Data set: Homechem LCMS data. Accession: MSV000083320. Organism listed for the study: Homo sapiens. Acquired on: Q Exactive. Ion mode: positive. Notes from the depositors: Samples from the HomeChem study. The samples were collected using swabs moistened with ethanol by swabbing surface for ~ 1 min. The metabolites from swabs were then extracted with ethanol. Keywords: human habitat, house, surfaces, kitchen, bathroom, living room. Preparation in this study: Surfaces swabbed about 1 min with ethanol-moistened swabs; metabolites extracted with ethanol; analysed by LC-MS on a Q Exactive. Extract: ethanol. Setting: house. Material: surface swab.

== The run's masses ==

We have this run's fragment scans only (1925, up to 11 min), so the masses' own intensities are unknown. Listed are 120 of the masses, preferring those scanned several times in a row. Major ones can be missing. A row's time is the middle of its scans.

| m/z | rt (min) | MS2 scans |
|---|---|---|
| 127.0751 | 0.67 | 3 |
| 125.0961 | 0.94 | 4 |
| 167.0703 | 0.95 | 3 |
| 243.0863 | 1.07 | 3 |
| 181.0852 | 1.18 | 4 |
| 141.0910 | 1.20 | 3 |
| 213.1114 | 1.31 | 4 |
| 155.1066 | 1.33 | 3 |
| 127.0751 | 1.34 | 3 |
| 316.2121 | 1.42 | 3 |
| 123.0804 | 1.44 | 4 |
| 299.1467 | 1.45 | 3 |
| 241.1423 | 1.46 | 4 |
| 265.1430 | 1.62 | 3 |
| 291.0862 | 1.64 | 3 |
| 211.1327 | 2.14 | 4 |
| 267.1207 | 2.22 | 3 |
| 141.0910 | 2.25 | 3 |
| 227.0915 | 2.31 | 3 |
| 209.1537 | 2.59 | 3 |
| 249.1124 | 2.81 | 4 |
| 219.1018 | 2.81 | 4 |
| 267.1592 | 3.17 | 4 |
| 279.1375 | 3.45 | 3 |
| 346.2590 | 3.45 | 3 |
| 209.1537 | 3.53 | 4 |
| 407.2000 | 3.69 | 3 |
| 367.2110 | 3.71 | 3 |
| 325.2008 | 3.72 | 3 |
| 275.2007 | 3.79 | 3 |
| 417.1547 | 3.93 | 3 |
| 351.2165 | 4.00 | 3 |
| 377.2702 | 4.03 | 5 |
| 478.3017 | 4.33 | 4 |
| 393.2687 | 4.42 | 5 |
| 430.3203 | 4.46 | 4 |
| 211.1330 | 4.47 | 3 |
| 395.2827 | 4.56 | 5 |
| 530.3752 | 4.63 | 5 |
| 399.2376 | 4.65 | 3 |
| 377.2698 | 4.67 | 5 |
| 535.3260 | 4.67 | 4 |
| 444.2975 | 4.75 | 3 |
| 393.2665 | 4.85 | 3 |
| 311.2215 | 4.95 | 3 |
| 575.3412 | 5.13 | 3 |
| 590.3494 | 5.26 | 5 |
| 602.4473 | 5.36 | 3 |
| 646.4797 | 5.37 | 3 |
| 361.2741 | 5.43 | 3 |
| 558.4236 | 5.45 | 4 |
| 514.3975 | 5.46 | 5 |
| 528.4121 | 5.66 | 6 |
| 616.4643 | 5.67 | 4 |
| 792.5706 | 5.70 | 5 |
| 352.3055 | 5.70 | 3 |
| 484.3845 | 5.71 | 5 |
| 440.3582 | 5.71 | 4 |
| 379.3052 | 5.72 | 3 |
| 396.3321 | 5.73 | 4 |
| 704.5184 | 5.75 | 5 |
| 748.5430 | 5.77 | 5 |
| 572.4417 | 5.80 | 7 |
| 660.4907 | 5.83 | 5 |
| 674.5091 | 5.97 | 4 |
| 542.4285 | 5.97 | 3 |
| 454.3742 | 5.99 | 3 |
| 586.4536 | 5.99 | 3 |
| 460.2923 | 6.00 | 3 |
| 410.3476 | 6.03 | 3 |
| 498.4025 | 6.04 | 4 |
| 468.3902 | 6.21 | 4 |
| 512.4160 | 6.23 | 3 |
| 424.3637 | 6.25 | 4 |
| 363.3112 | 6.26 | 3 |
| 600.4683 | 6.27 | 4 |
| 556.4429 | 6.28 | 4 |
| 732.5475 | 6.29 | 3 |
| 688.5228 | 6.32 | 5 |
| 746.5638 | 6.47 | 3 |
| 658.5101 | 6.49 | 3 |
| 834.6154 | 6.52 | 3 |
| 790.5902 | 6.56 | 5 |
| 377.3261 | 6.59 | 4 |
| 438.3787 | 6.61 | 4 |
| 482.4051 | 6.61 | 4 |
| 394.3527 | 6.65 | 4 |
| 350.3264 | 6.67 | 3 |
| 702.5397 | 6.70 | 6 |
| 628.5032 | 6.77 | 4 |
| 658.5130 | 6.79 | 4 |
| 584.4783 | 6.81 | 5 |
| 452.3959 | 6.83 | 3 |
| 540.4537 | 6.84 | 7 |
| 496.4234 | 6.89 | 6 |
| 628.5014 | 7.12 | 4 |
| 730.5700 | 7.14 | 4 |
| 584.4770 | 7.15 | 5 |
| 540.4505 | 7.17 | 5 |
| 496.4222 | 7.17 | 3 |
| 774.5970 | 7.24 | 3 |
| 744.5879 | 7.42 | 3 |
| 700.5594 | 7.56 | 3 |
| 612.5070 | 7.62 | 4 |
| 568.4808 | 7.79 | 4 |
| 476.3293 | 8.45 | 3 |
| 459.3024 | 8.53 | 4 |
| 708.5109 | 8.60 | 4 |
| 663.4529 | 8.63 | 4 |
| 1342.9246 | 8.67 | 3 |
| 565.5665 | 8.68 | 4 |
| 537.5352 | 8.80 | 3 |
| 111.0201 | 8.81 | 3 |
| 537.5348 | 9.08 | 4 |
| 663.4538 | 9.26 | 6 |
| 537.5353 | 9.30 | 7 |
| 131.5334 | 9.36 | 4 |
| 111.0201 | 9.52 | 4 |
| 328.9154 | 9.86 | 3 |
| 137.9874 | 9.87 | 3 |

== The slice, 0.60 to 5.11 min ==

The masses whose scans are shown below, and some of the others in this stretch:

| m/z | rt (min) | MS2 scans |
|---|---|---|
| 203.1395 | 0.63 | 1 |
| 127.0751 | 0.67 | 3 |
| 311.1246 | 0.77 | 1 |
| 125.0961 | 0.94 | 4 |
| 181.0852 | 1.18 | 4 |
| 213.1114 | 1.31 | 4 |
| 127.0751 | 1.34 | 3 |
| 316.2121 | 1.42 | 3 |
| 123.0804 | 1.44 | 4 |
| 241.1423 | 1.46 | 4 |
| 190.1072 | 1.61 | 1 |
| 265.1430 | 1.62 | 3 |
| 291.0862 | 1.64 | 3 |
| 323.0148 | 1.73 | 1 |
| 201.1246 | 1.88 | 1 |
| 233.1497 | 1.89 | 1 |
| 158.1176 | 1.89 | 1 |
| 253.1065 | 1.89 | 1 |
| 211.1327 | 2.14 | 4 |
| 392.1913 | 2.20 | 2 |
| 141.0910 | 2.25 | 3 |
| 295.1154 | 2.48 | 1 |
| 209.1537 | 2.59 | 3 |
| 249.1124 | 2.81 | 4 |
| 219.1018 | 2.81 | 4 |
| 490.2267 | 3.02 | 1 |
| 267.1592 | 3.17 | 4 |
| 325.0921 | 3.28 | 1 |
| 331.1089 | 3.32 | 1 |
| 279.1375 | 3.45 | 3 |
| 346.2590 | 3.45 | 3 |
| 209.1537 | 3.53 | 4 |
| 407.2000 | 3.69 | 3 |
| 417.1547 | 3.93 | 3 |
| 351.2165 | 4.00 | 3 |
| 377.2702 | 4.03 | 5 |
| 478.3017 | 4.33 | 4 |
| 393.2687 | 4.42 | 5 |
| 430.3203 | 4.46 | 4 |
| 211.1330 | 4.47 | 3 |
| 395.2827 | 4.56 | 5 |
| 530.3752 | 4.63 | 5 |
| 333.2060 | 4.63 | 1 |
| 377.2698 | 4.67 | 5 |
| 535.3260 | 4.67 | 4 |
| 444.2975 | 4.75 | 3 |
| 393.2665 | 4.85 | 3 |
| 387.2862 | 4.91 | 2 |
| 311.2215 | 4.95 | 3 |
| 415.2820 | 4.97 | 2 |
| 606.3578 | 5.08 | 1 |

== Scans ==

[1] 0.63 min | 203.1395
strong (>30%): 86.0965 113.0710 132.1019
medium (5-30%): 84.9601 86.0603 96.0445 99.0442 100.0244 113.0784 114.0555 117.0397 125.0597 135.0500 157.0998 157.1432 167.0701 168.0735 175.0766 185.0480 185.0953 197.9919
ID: Likely formula C9H18N2O3 ([M+H]+, ion C9H19N2O3+). Confidence 0.78. Likely class: Carboxylic acids and derivatives.
Possible structures for C9H18N2O3 [M+H]+ (probability): 0.20 Ala-Ile, CCC(C)C(NC(=O)C(C)N)C(=O)O | 0.08 Ala-Leu, CC(C)CC(NC(=O)C(C)N)C(=O)O | 0.72 none of these
Fragment ions: m/z 132.1019 C6H14NO2+ (loss of C3H5NO) | m/z 125.0597 C7H9O2+ | m/z 114.0555 C5H8NO2+ (loss of C4H11NO) | m/z 113.0710 C5H9N2O+ (loss of C4H10O2) | m/z 99.0442 C5H7O2+ (loss of C4H12N2O) | m/z 96.0445 C5H6NO+ | m/z 86.0965 C5H12N+ (loss of C4H7NO3) | m/z 86.0603 C4H8NO+ (loss of C5H11NO2)

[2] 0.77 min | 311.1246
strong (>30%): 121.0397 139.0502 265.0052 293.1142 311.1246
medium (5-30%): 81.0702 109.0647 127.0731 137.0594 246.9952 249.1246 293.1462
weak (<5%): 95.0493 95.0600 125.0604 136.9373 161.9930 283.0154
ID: Mass differences fit H2O to 293.1142. Fragments with one fitting formula: 139.0502 C6H7N2O2+, 109.0647 C7H9O+, 81.0702 C6H9+.

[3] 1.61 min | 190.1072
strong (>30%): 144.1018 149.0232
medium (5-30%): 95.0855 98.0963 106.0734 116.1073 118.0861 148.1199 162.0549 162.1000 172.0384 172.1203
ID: Composition C8H16NO4+; not identified further. Confidence 1.00. Likely class: Carboxylic acids and derivatives.
Fragment ions: m/z 144.1018 C7H14NO2+ (loss of CH2O2) | m/z 118.0861 C5H12NO2+ (loss of C3H4O2) | m/z 116.1073 C6H14NO+ (loss of C2H2O3) | m/z 98.0963 C6H12N+ (loss of C2H4O4) | m/z 95.0855 C7H11+ (loss of CH5NO4)

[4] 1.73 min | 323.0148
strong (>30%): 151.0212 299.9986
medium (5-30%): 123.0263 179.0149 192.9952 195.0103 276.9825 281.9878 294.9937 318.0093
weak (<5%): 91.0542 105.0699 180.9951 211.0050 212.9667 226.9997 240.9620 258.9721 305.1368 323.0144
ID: Probably not a sample metabolite as such: iron adduct ion, FeC12H15N2O3S+. Confidence 0.56.

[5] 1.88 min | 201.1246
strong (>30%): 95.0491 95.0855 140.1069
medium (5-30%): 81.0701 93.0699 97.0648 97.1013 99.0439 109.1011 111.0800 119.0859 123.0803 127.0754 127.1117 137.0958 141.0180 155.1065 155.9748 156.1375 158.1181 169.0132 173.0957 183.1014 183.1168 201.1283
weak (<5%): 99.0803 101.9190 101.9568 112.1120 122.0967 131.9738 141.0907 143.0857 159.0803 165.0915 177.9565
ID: Composition C9H17N2O3+; not identified further. Confidence 1.00.
Fragment ions: m/z 158.1181 C8H16NO2+ (loss of HNCO) | m/z 141.0907 C8H13O2+ (loss of CH4N2O) | m/z 140.1069 C8H14NO+ (loss of CH3NO2) | m/z 127.1117 C8H15O+ (loss of CH2N2O2) | m/z 127.0754 C7H11O2+ (loss of C2H6N2O) | m/z 123.0803 C8H11O+ (loss of CH6N2O2) | m/z 122.0967 C8H12N+ (loss of CH5NO3) | m/z 112.1120 C7H14N+ (loss of C2H3NO3) | m/z 111.0800 C7H11O+ (loss of C2H6N2O2) | m/z 109.1011 C8H13+ (loss of CH4N2O3) | m/z 99.0803 C6H11O+ (loss of C3H6N2O2) | m/z 99.0439 C5H7O2+ (loss of C4H10N2O) | m/z 97.1013 C7H13+ (loss of C2H4N2O3) | m/z 97.0648 C6H9O+ (loss of C3H8N2O2) | m/z 95.0855 C7H11+ (loss of C2H6N2O3) | m/z 95.0491 C6H7O+ (loss of C3H10N2O2) | m/z 93.0699 C7H9+ (loss of C2H8N2O3) | m/z 81.0701 C6H9+ (loss of C3H8N2O3)

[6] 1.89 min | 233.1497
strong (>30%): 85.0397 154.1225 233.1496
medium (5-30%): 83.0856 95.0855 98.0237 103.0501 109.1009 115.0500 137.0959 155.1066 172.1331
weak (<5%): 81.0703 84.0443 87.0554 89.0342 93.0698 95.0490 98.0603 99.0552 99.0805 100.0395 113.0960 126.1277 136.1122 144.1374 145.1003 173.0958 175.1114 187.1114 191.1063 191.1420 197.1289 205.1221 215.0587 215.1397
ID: Composition C10H21N2O4+; not identified further. Confidence 0.99.
Fragment ions: m/z 233.1496 precursor | m/z 215.1397 C10H19N2O3+ (loss of H2O) | m/z 197.1289 C10H17N2O2+ (loss of 2 H2O) | m/z 172.1331 C9H18NO2+ (loss of CH3NO2) | m/z 155.1066 C9H15O2+ (loss of CH6N2O2) | m/z 154.1225 C9H16NO+ (loss of CH5NO3) | m/z 144.1374 C8H18NO+ (loss of C2H3NO3) | m/z 137.0959 C9H13O+ | m/z 126.1277 C8H16N+ (loss of C2H5NO4) | m/z 115.0500 C4H7N2O2+ (loss of C6H14O2) | m/z 113.0960 C7H13O+ (loss of C3H8N2O3) | m/z 109.1009 C8H13+ (loss of C2H8N2O4) | m/z 103.0501 C3H7N2O2+ (loss of C7H14O2) | m/z 99.0552 C4H7N2O+ (loss of C6H14O3) | m/z 98.0603 C5H8NO+ (loss of C5H13NO3) | m/z 98.0237 C4H4NO2+ | m/z 95.0855 C7H11+ (loss of C3H10N2O4) | m/z 95.0490 C6H7O+ | m/z 93.0698 C7H9+ | m/z 87.0554 C3H7N2O+ (loss of C7H14O3) | m/z 85.0397 C3H5N2O+ (loss of C7H16O3) | m/z 84.0443 C4H6NO+ (loss of C6H15NO3) | m/z 83.0856 C6H11+ (loss of C4H10N2O4) | m/z 81.0703 C6H9+ (loss of C4H12N2O4)

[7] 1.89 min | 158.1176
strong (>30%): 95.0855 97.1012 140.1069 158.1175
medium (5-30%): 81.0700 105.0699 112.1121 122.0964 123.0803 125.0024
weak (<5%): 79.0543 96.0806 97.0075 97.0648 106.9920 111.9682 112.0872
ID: Composition C8H16NO2+; not identified further. Confidence 1.00.
Fragment ions: m/z 158.1175 precursor | m/z 140.1069 C8H14NO+ (loss of H2O) | m/z 123.0803 C8H11O+ (loss of H2O + NH3) | m/z 122.0964 C8H12N+ (loss of 2 H2O) | m/z 112.1121 C7H14N+ (loss of CH2O2) | m/z 105.0699 C8H9+ (loss of 2 H2O + NH3) | m/z 97.1012 C7H13+ (loss of CH3NO2) | m/z 97.0648 C6H9O+ (loss of C2H7NO) | m/z 95.0855 C7H11+ (loss of CH5NO2) | m/z 81.0700 C6H9+ (loss of C2H7NO2) | m/z 79.0543 C6H7+

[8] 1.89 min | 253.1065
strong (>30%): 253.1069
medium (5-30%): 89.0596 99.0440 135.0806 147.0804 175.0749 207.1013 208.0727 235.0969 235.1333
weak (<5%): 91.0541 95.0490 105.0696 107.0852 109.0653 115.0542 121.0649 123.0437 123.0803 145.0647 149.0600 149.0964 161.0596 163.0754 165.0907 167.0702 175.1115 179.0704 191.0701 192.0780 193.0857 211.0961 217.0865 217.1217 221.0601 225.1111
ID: Likely formula C13H16O5 ([M+H]+, ion C13H17O5+). Confidence 0.87.
Fragment ions: m/z 253.1069 precursor | m/z 235.0969 C13H15O4+ (loss of H2O) | m/z 217.0865 C13H13O3+ (loss of 2 H2O) | m/z 211.0961 C11H15O4+ (loss of C2H2O) | m/z 208.0727 C11H12O4+• | m/z 207.1013 C12H15O3+ (loss of CH2O2) | m/z 193.0857 C11H13O3+ (loss of C2H4O2) | m/z 192.0780 C11H12O3+• | m/z 191.0701 C11H11O3+ (loss of C2H6O2) | m/z 179.0704 C10H11O3+ (loss of C3H6O2) | m/z 175.1115 C12H15O+ (loss of CH2O4) | m/z 175.0749 C11H11O2+ (loss of C2H6O3) | m/z 167.0702 C9H11O3+ (loss of C4H6O2) | m/z 165.0907 C10H13O2+ (loss of C3H4O3) | m/z 163.0754 C10H11O2+ (loss of C3H6O3) | m/z 161.0596 C10H9O2+ (loss of C3H8O3) | m/z 149.0964 C10H13O+ (loss of C3H4O4) | m/z 149.0600 C9H9O2+ (loss of C4H8O3) | m/z 147.0804 C10H11O+ (loss of C3H6O4) | m/z 145.0647 C10H9O+ (loss of C3H8O4) | m/z 135.0806 C9H11O+ (loss of C4H6O4) | m/z 123.0803 C8H11O+ (loss of C5H6O4) | m/z 123.0437 C7H7O2+ (loss of C6H10O3) | m/z 121.0649 C8H9O+ (loss of C5H8O4) | m/z 115.0542 C9H7+ (loss of C4H10O5) | m/z 109.0653 C7H9O+ (loss of C6H8O4) | m/z 107.0852 C8H11+ (loss of C5H6O5) | m/z 105.0696 C8H9+ (loss of C5H8O5) | m/z 99.0440 C5H7O2+ (loss of C8H10O3) | m/z 95.0490 C6H7O+ (loss of C7H10O4) | m/z 91.0541 C7H7+ (loss of C6H10O5) | m/z 89.0596 C4H9O2+ (loss of C9H8O3)

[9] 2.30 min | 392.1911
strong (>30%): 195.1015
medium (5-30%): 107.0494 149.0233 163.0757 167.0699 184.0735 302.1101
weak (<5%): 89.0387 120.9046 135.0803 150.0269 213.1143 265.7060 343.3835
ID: Likely formula C17H26O9 ([M+NH4]+, ion C17H30NO9+). Confidence 0.98.
Fragment ions: m/z 195.1015 C11H15O3+ (loss of C6H15NO6) | m/z 167.0699 C9H11O3+ | m/z 163.0757 C10H11O2+ | m/z 149.0233 C8H5O3+ | m/z 135.0803 C9H11O+ | m/z 107.0494 C7H7O+

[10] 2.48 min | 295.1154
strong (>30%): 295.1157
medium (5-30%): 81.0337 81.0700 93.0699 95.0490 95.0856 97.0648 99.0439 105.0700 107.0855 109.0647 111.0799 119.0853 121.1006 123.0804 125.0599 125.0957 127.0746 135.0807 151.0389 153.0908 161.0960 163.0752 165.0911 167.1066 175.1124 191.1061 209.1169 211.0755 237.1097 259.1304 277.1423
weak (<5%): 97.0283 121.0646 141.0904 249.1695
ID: Composition C13H20NaO6+; not identified further. This ion alone may not settle the call. Confidence 0.93.
Fragment ions: m/z 295.1157 precursor | m/z 237.1097 C11H18NaO4+ (loss of C2H2O2) | m/z 209.1169 C12H17O3+ (loss of CH3NaO3) | m/z 191.1061 C12H15O2+ | m/z 175.1124 C12H15O+ | m/z 167.1066 C10H15O2+ (loss of C3H5NaO4) | m/z 165.0911 C10H13O2+ (loss of C3H7NaO4) | m/z 163.0752 C10H11O2+ | m/z 161.0960 C11H13O+ | m/z 153.0908 C9H13O2+ (loss of C4H7NaO4) | m/z 151.0389 C8H7O3+ | m/z 141.0904 C8H13O2+ (loss of C5H7NaO4) | m/z 135.0807 C9H11O+ (loss of C4H9NaO5) | m/z 127.0746 C7H11O2+ (loss of C6H9NaO4) | m/z 125.0957 C8H13O+ (loss of C5H7NaO5) | m/z 125.0599 C7H9O2+ (loss of C6H11NaO4) | m/z 123.0804 C8H11O+ (loss of C5H9NaO5) | m/z 121.1006 C9H13+ (loss of C4H7NaO6) | m/z 121.0646 C8H9O+ (loss of C5H11NaO5) | m/z 119.0853 C9H11+ (loss of C4H9NaO6) | m/z 111.0799 C7H11O+ (loss of C6H9NaO5) | m/z 109.0647 C7H9O+ (loss of C6H11NaO5) | m/z 107.0855 C8H11+ (loss of C5H9NaO6) | m/z 105.0700 C8H9+ (loss of C5H11NaO6) | m/z 99.0439 C5H7O2+ (loss of C8H13NaO4) | m/z 97.0648 C6H9O+ (loss of C7H11NaO5) | m/z 97.0283 C5H5O2+ (loss of C8H15NaO4) | m/z 95.0856 C7H11+ | m/z 95.0490 C6H7O+ | m/z 93.0699 C7H9+ | m/z 81.0700 C6H9+ | m/z 81.0337 C5H5O+

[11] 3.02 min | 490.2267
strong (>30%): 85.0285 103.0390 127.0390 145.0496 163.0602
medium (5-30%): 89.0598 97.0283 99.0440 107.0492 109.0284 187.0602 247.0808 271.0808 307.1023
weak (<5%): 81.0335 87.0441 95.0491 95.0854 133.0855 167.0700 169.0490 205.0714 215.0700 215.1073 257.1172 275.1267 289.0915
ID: Tentatively CC(CCc1ccc(O)cc1)OC1OC(COC(=O)CC(C)(O)CC(=O)O)C(O)C(O)C1O or a related isomer (C22H32O11, [M+NH4]+). Confidence 0.51.
Possible structures for C22H32O11 [M+NH4]+ (probability): 0.24 CC(CCc1ccc(O)cc1)OC1OC(COC(=O)CC(C)(O)CC(=O)O)C(O)C(O)C1O | 0.76 none of these
Fragment ions: m/z 307.1023 C12H19O9+ (loss of C10H17NO2) | m/z 271.0808 C12H15O7+ | m/z 247.0808 C10H15O7+ | m/z 187.0602 C8H11O5+ | m/z 163.0602 C6H11O5+ | m/z 145.0496 C6H9O4+ | m/z 133.0855 C6H13O3+ | m/z 127.0390 C6H7O3+ | m/z 109.0284 C6H5O2+ | m/z 107.0492 C7H7O+ | m/z 103.0390 C4H7O3+ | m/z 99.0440 C5H7O2+ | m/z 97.0283 C5H5O2+ | m/z 89.0598 C4H9O2+ | m/z 85.0285 C4H5O2+

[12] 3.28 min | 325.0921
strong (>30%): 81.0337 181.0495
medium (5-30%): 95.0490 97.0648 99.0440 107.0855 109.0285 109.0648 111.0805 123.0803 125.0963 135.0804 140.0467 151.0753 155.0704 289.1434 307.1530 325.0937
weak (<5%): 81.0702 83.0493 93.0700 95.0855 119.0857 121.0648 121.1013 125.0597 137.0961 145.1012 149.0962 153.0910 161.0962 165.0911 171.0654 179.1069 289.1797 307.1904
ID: Composition C15H17O8+; not identified further. Confidence 0.97.
Possible structures for C15H20O10 [M+H-2H2O]+ (probability): 0.16 COc1cc(C(=O)OCC2OC(O)C(O)C(O)C2O)cc(OC)c1O | 0.84 none of these
Fragment ions: m/z 325.0937 precursor | m/z 181.0495 C9H9O4+ (loss of C6H8O4) | m/z 179.1069 C11H15O2+ (loss of C4H2O6) | m/z 171.0654 C8H11O4+ (loss of C7H6O4) | m/z 165.0911 C10H13O2+ (loss of C5H4O6) | m/z 161.0962 C11H13O+ (loss of C4H4O7) | m/z 155.0704 C8H11O3+ (loss of C7H6O5) | m/z 153.0910 C9H13O2+ (loss of C6H4O6) | m/z 151.0753 C9H11O2+ (loss of C6H6O6) | m/z 135.0804 C9H11O+ (loss of C6H6O7) | m/z 125.0963 C8H13O+ (loss of C7H4O7) | m/z 125.0597 C7H9O2+ | m/z 123.0803 C8H11O+ | m/z 121.1013 C9H13+ | m/z 111.0805 C7H11O+ | m/z 109.0648 C7H9O+ | m/z 109.0285 C6H5O2+ | m/z 107.0855 C8H11+ | m/z 99.0440 C5H7O2+ | m/z 97.0648 C6H9O+ | m/z 95.0490 C6H7O+ | m/z 93.0700 C7H9+ | m/z 81.0337 C5H5O+

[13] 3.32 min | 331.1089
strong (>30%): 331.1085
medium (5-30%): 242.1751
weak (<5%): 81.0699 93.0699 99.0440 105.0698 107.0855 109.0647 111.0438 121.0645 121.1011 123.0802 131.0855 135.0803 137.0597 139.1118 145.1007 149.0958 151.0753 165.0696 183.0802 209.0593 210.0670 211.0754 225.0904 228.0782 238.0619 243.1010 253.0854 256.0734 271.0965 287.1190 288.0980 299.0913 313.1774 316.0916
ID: Fragments with one fitting formula: 121.1011 C9H13+, 109.0647 C7H9O+, 99.0440 C5H7O2+.

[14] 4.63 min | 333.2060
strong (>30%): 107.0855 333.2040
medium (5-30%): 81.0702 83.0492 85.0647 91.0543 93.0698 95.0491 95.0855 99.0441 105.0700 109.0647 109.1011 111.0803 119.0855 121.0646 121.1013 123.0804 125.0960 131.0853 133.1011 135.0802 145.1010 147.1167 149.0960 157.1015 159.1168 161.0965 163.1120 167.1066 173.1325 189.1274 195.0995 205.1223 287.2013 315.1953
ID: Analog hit: a known compound | CC(C(=O)O)C1CCC2(C)C3C(=O)C=C4C(CCC(=O)C4(C)C)C3(C)CCC12C | [M+H]+ | delta -68.0626 | -C5H8. Likely C20H28O4, observed as [M+H]+. The link is tentative.
Fragment ions: m/z 333.2040 precursor | m/z 315.1953 C20H27O3+ (loss of H2O) | m/z 287.2013 C19H27O2+ (loss of CH2O2) | m/z 205.1223 C13H17O2+ (loss of C7H12O2) | m/z 189.1274 C13H17O+ (loss of C7H12O3) | m/z 173.1325 C13H17+ (loss of C7H12O4) | m/z 167.1066 C10H15O2+ (loss of C10H14O2) | m/z 163.1120 C11H15O+ (loss of C9H14O3) | m/z 161.0965 C11H13O+ (loss of C9H16O3) | m/z 159.1168 C12H15+ (loss of C8H14O4) | m/z 157.1015 C12H13+ (loss of C8H16O4) | m/z 149.0960 C10H13O+ (loss of C10H16O3) | m/z 147.1167 C11H15+ (loss of C9H14O4) | m/z 145.1010 C11H13+ (loss of C9H16O4) | m/z 135.0802 C9H11O+ (loss of C11H18O3) | m/z 133.1011 C10H13+ | m/z 131.0853 C10H11+ | m/z 123.0804 C8H11O+ | m/z 121.1013 C9H13+ | m/z 121.0646 C8H9O+ | m/z 119.0855 C9H11+ | m/z 111.0803 C7H11O+ | m/z 109.1011 C8H13+ | m/z 109.0647 C7H9O+ | m/z 107.0855 C8H11+ | m/z 105.0700 C8H9+ | m/z 99.0441 C5H7O2+ | m/z 95.0855 C7H11+ | m/z 95.0491 C6H7O+ | m/z 93.0698 C7H9+ | m/z 91.0543 C7H7+ | m/z 81.0702 C6H9+

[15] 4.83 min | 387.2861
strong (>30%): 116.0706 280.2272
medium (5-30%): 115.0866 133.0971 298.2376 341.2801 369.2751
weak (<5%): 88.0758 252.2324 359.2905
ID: Ion formula probably C20H39N2O5+. Confidence 0.69.
Possible structures for C20H38N2O5 [M+H]+ (probability): 0.15 NCCCC(NC(=O)CCCCCCCCCCCCCC(=O)O)C(=O)O (in silico) | 0.85 none of these
Fragment ions: m/z 369.2751 C20H37N2O4+ (loss of H2O) | m/z 359.2905 C19H39N2O4+ (loss of CO) | m/z 341.2801 C19H37N2O3+ (loss of CH2O2) | m/z 298.2376 C17H32NO3+ (loss of C3H7NO2) | m/z 280.2272 C17H30NO2+ (loss of C3H9NO3) | m/z 133.0971 C5H13N2O2+ | m/z 116.0706 C5H10NO2+ | m/z 115.0866 C5H11N2O+

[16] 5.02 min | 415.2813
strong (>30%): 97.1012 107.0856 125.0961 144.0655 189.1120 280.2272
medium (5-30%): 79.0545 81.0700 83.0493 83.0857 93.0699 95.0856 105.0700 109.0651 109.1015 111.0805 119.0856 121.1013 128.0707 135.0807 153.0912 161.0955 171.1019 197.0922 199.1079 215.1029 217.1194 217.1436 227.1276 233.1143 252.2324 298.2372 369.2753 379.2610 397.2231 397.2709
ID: Ion formula probably C21H39N2O6+. This scan alone may not settle the call. Confidence 0.72.
Fragment ions: m/z 397.2709 C21H37N2O5+ (loss of H2O) | m/z 369.2753 C20H37N2O4+ (loss of CH2O2) | m/z 298.2372 C17H32NO3+ (loss of C4H7NO3) | m/z 280.2272 C17H30NO2+ (loss of C4H9NO4) | m/z 252.2324 C16H30NO+ (loss of C5H9NO5) | m/z 227.1276 C12H19O4+ (loss of C9H20N2O2) | m/z 217.1436 C11H21O4+ (loss of C10H18N2O2) | m/z 215.1029 C9H15N2O4+ | m/z 199.1079 C9H15N2O3+ | m/z 197.0922 C9H13N2O3+ | m/z 189.1120 C9H17O4+ | m/z 171.1019 C9H15O3+ | m/z 161.0955 C11H13O+ | m/z 153.0912 C9H13O2+ | m/z 144.0655 C6H10NO3+ | m/z 135.0807 C9H11O+ | m/z 128.0707 C6H10NO2+ | m/z 125.0961 C8H13O+ | m/z 121.1013 C9H13+ | m/z 119.0856 C9H11+ | m/z 111.0805 C7H11O+ | m/z 109.1015 C8H13+ | m/z 109.0651 C7H9O+ | m/z 107.0856 C8H11+ | m/z 105.0700 C8H9+ | m/z 97.1012 C7H13+ | m/z 95.0856 C7H11+ | m/z 93.0699 C7H9+ | m/z 83.0857 C6H11+ | m/z 83.0493 C5H7O+ | m/z 81.0700 C6H9+ | m/z 79.0545 C6H7+

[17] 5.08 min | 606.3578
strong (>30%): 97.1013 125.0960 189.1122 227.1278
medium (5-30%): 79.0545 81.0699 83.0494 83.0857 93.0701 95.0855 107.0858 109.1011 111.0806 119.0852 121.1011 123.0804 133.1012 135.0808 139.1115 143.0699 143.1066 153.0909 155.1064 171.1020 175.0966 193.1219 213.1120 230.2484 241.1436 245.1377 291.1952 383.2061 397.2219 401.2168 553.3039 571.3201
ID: Fragments with one fitting formula: 171.1020 C9H15O3+, 143.1066 C8H15O2+, 139.1115 C9H15O+, 135.0808 C9H11O+, 133.1012 C10H13+, 125.0960 C8H13O+, 123.0804 C8H11O+, 121.1011 C9H13+, 119.0852 C9H11+, 111.0806 C7H11O+, 109.1011 C8H13+, 107.0858 C8H11+, 97.1013 C7H13+, 95.0855 C7H11+, 93.0701 C7H9+, 83.0857 C6H11+, 83.0494 C5H7O+, 81.0699 C6H9+, 79.0545 C6H7+.

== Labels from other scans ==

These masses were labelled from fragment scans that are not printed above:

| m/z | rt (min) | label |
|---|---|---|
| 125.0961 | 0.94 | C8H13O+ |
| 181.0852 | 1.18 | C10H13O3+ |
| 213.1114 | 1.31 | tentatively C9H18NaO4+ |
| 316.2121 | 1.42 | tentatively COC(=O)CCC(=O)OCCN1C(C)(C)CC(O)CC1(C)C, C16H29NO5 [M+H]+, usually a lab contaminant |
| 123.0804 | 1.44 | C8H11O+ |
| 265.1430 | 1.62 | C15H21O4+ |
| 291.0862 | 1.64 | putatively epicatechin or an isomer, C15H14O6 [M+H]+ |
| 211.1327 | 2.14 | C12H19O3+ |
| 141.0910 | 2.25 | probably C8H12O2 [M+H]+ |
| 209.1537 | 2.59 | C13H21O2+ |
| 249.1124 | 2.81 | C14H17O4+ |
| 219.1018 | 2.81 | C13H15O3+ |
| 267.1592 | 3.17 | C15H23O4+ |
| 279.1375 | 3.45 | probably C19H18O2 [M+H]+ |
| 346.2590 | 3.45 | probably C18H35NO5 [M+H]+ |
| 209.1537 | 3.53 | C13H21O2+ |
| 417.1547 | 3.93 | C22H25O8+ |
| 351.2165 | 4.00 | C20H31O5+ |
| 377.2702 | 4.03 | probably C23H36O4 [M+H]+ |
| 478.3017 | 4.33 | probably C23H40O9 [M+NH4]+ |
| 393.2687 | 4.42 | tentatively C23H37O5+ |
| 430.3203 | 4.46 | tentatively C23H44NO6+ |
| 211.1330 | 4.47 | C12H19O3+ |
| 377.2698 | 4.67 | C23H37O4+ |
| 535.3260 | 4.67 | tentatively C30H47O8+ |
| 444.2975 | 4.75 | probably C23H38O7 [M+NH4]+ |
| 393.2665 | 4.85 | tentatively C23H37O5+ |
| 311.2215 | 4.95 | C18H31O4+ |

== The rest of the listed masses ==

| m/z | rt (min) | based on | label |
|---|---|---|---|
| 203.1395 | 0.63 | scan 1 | probably C9H18N2O3 [M+H]+ |
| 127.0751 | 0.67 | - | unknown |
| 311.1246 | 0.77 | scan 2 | unknown |
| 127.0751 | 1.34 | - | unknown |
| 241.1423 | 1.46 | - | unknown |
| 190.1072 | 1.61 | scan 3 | C8H16NO4+ |
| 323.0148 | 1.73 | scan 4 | probably an iron adduct ion |
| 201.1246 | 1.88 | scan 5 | C9H17N2O3+ |
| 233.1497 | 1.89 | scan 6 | C10H21N2O4+ |
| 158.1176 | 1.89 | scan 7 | C8H16NO2+ |
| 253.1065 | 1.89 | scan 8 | probably C13H16O5 [M+H]+ |
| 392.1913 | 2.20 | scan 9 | probably C17H26O9 [M+NH4]+ |
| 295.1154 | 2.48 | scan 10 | probably C13H20NaO6+ |
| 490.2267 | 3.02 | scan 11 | tentatively CC(CCc1ccc(O)cc1)OC1OC(COC(=O)CC(C)(O)CC(=O)O)C(O)C(O)C1O or an isomer, C22H32O11 [M+NH4]+ |
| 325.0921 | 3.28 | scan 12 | C15H17O8+ |
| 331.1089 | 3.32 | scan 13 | unknown |
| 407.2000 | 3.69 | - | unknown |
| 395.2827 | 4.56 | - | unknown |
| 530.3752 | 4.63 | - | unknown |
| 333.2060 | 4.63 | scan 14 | probably C20H28O4 [M+H]+ |
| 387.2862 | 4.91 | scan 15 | tentatively C20H39N2O5+ |
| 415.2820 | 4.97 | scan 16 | tentatively C21H39N2O6+ |
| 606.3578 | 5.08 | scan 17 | unknown |